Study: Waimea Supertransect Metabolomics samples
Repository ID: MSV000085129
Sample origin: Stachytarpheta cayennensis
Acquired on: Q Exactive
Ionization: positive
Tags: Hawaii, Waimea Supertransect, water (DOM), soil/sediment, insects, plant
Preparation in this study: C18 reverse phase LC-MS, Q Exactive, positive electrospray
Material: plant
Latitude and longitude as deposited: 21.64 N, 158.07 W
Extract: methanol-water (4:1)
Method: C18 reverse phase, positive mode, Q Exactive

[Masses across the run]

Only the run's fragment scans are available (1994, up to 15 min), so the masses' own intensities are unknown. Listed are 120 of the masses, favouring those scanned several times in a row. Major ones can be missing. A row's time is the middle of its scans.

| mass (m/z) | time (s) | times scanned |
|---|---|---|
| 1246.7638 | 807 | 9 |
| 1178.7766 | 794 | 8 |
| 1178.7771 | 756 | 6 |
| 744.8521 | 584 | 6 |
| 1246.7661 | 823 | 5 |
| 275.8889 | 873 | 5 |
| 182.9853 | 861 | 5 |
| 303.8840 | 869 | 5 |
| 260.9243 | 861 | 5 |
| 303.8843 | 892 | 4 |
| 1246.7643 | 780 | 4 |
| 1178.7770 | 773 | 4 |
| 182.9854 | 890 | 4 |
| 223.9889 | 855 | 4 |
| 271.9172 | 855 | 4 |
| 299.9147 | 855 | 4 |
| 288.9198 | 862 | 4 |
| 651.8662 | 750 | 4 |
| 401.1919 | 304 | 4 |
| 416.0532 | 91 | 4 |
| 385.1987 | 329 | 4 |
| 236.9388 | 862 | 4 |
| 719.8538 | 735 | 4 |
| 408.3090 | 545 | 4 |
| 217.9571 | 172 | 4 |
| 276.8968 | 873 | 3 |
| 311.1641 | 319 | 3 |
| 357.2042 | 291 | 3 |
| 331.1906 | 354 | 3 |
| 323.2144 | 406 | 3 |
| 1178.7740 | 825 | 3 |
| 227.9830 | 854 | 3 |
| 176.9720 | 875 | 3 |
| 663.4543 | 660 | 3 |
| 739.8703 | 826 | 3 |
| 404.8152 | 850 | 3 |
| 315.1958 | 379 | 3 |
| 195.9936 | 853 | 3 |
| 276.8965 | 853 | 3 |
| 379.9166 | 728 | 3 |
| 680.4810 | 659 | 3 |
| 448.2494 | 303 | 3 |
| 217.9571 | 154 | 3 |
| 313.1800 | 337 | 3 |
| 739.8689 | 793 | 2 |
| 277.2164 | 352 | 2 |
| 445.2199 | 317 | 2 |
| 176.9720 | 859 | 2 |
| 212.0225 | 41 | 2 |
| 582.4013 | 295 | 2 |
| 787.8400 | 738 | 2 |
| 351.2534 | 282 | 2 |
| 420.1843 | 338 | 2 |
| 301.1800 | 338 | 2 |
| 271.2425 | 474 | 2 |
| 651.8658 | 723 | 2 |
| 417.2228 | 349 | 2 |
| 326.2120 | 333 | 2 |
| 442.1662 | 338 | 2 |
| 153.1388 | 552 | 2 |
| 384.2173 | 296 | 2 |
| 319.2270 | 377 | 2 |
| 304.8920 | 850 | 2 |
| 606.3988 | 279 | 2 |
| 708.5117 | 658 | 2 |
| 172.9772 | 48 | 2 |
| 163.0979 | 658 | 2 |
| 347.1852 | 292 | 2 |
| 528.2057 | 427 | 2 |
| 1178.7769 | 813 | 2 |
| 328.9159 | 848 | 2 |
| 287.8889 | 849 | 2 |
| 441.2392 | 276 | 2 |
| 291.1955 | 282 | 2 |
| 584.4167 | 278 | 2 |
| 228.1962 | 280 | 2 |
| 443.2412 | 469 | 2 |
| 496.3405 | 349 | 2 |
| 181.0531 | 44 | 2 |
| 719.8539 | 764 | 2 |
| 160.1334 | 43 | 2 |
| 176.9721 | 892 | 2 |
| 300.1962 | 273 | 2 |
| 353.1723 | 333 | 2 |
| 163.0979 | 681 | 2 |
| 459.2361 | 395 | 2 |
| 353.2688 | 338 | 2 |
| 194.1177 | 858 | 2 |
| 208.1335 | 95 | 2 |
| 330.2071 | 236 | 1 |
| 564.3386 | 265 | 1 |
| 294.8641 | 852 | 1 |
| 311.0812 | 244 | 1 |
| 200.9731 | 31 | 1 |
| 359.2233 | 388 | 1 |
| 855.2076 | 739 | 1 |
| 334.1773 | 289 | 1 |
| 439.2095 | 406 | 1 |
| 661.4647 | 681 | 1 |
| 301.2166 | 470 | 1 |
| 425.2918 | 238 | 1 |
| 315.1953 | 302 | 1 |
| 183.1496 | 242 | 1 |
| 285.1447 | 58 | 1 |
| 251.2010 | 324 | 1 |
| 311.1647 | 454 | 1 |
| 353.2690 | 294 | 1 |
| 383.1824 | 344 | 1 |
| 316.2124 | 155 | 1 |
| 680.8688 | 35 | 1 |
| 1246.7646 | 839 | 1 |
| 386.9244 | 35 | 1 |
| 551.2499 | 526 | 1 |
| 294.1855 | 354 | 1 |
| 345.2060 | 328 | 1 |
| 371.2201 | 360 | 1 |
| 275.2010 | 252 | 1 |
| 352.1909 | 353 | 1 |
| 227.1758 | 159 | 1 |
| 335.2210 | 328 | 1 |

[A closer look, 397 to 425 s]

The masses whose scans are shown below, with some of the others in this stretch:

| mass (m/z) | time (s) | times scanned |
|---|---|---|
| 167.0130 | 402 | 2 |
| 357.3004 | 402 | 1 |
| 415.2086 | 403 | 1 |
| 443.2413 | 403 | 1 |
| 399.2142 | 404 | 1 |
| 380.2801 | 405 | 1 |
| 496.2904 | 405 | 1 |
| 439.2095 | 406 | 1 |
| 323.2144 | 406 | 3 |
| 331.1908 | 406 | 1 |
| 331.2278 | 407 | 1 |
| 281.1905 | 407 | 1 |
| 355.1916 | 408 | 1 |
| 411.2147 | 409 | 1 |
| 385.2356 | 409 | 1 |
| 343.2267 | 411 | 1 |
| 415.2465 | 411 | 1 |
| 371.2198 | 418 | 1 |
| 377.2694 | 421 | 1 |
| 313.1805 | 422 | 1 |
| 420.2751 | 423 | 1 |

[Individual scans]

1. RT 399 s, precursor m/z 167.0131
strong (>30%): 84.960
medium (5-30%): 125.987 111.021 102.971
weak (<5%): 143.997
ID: Likely inorganic or metal-containing ion.

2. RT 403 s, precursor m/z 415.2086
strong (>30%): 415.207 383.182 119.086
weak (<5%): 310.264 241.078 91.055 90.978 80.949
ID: By mass alone: 119.086 C9H11+. Ranked ion formulas (unconfirmed): C19H31N2O8+ 0.14.

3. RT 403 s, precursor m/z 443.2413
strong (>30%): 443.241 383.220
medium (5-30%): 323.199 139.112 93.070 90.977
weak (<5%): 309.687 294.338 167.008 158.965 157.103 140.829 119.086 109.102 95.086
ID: C24H36NaO6+; most likely C24H36O6 as [M+Na]+. No structure assigned.

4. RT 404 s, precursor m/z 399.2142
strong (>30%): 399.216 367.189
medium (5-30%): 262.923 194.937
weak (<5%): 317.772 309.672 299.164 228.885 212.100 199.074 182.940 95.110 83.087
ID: Neutral losses: CH4O to 367.189. Ion formula probably C22H32NaO5+. Another ion of the same compound would help confirm this.

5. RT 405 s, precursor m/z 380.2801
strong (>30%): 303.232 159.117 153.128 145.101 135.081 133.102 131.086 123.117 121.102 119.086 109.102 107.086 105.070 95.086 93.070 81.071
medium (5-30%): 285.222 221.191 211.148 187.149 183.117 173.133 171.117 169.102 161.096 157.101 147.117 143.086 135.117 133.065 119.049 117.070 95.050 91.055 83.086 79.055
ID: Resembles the [M+NH4]+ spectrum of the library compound (CC(=O)OCC(=CC(=O)O)CCC1C(C=O)=CCC2C(C)(C)CCCC12C, m/z 394.2588); the precursor differs by +H2 -O. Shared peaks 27, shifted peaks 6. Ion C22H38NO4+, neutral C22H34O4. Treat the relationship as a lead only.

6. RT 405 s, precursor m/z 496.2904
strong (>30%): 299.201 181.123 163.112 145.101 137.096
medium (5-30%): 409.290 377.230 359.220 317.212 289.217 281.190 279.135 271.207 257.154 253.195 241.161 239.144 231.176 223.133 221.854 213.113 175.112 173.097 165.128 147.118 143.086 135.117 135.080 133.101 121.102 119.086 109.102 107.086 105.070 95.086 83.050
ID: C26H42NO8+; most likely C26H38O8 as [M+NH4]+. No structure assigned. Class: Prenol lipids.

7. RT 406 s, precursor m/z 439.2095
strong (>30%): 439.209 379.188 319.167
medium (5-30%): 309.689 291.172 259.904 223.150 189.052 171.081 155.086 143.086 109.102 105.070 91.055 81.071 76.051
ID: C24H32NaO6+; most likely C24H32O6 as [M+Na]+. No structure assigned. Class: Prenol lipids.
Structure candidates for C24H32O6 [M+Na]+, most likely first: C=C1C(=O)C2=CC1CC(OC(C)=O)C(=O)C1(C)CCCC(C)(C)C1CC2OC(C)=O (0.10); C=C1C(=O)OC2C3=CCC4C(C)(C)CCC(OC(C)=O)C4(C)C3CC(OC(C)=O)C12 (0.06); C=C1C(=O)C23C(=O)CC4C(C)(C)CCCC4(COC(C)=O)C2CCC1C3OC(C)=O (0.06); CC(=O)OC1C(C)=CC2C(=O)C3(C=C(C)C(OC(C)=O)C13O)C(C)CC1C2C1(C)C (in silico) (0.03); none of these (0.75)

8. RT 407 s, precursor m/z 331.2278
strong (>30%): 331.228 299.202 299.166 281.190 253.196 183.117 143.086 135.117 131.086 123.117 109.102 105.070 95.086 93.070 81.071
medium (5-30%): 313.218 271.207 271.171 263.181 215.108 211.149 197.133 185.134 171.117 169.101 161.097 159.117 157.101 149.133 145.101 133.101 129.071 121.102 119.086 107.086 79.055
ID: Composition C21H31O3+; not identified further.

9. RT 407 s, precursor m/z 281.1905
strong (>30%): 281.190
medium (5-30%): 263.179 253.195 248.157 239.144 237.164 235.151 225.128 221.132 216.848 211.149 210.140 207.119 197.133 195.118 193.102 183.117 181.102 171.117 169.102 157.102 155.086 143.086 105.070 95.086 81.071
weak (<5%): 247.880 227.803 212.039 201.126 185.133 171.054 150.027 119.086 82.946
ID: Composition C20H25O+; not identified further.

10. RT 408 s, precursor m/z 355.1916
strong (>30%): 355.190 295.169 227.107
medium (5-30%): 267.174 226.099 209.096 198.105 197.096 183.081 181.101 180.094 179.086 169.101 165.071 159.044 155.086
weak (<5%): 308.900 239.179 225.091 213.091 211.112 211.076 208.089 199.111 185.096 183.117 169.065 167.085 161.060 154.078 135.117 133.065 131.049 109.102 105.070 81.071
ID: By mass alone: 155.086 C12H11+. Ranked ion formulas (unconfirmed): C22H27O4+ 0.62. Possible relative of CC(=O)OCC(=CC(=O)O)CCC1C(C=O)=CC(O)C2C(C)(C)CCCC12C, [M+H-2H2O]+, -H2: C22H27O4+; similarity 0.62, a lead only.

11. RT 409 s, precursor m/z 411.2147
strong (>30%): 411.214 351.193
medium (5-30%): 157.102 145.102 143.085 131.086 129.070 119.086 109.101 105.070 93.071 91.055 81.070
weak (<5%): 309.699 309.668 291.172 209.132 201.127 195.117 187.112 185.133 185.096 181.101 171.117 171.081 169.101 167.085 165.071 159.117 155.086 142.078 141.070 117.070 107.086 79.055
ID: C23H32NaO5+; most likely C23H32O5 as [M+Na]+. No structure assigned.

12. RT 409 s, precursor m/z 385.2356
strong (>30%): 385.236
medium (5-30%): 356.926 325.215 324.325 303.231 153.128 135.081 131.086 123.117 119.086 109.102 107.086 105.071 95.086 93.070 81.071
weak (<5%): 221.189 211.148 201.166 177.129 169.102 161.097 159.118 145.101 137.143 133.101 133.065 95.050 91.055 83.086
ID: Elutes with scan 5, and the two masses fit one molecule, C22H34O4, as [M+NH4]+ there and [M+Na]+ here. The ion is then C22H34NaO4+.

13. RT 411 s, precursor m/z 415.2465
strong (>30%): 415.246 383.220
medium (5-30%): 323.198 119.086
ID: By mass alone: 119.086 C9H11+. Ranked ion formulas (unconfirmed): C18H40O8P+ 0.10.

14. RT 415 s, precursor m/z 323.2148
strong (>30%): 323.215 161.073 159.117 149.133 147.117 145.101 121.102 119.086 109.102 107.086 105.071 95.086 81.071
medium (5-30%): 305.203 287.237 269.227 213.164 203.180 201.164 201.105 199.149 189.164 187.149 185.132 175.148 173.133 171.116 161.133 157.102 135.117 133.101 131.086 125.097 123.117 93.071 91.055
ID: Level 4: C20H32ClO+.

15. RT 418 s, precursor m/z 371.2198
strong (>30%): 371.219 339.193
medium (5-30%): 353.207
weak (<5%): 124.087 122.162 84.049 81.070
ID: Ion formula probably C21H32NaO4+.

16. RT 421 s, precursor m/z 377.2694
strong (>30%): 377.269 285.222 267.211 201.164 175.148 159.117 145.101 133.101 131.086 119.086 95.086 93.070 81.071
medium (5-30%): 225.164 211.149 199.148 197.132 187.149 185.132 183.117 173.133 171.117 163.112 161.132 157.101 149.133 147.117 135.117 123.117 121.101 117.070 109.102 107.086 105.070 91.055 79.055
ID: Likely the lipid MG 20:5 (C23H36O4, [M+H]+).

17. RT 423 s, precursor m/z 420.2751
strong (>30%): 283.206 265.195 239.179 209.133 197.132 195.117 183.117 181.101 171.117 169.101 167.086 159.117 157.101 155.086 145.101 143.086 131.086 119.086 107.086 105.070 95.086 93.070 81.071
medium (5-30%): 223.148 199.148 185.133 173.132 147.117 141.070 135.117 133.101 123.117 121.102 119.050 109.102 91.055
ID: C24H38NO5+; most likely C24H34O5 as [M+NH4]+. No structure assigned. Class: Prenol lipids.

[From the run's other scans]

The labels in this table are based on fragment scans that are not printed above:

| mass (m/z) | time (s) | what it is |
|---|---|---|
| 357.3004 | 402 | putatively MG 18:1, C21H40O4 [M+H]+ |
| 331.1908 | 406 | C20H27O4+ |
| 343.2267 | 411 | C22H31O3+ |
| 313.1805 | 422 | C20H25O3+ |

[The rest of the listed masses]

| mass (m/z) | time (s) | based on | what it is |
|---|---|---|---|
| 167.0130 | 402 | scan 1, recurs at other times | probably an inorganic or metal-containing ion (perhaps background, or a peak's tail) |
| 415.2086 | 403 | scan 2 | unknown |
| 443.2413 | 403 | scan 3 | probably C24H36O6 [M+Na]+ |
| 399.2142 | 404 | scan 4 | tentatively C22H32NaO5+ |
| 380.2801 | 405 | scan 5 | probably C22H34O4 [M+NH4]+ |
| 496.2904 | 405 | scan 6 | probably C26H38O8 [M+NH4]+ |
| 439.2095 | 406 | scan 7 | probably C24H32O6 [M+Na]+ |
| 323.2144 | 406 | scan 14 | C20H32ClO+ |
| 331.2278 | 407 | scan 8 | C21H31O3+ |
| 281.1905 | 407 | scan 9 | C20H25O+ |
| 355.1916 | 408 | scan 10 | unknown |
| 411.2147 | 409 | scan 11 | probably C23H32O5 [M+Na]+ |
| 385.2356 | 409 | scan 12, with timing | probably [M+Na]+ of the molecule that gives 380.2801 (C22H34O4) |
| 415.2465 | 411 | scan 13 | unknown |
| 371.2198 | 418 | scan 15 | tentatively C21H32NaO4+ |
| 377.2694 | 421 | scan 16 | likely MG 20:5, C23H36O4 [M+H]+ |
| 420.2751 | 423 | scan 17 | probably C24H34O5 [M+NH4]+ |

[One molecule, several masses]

- At 405 s, 2 masses probably come from one molecule, C22H34O4: 380.2801 [M+NH4]+ and 385.2356 [M+Na]+.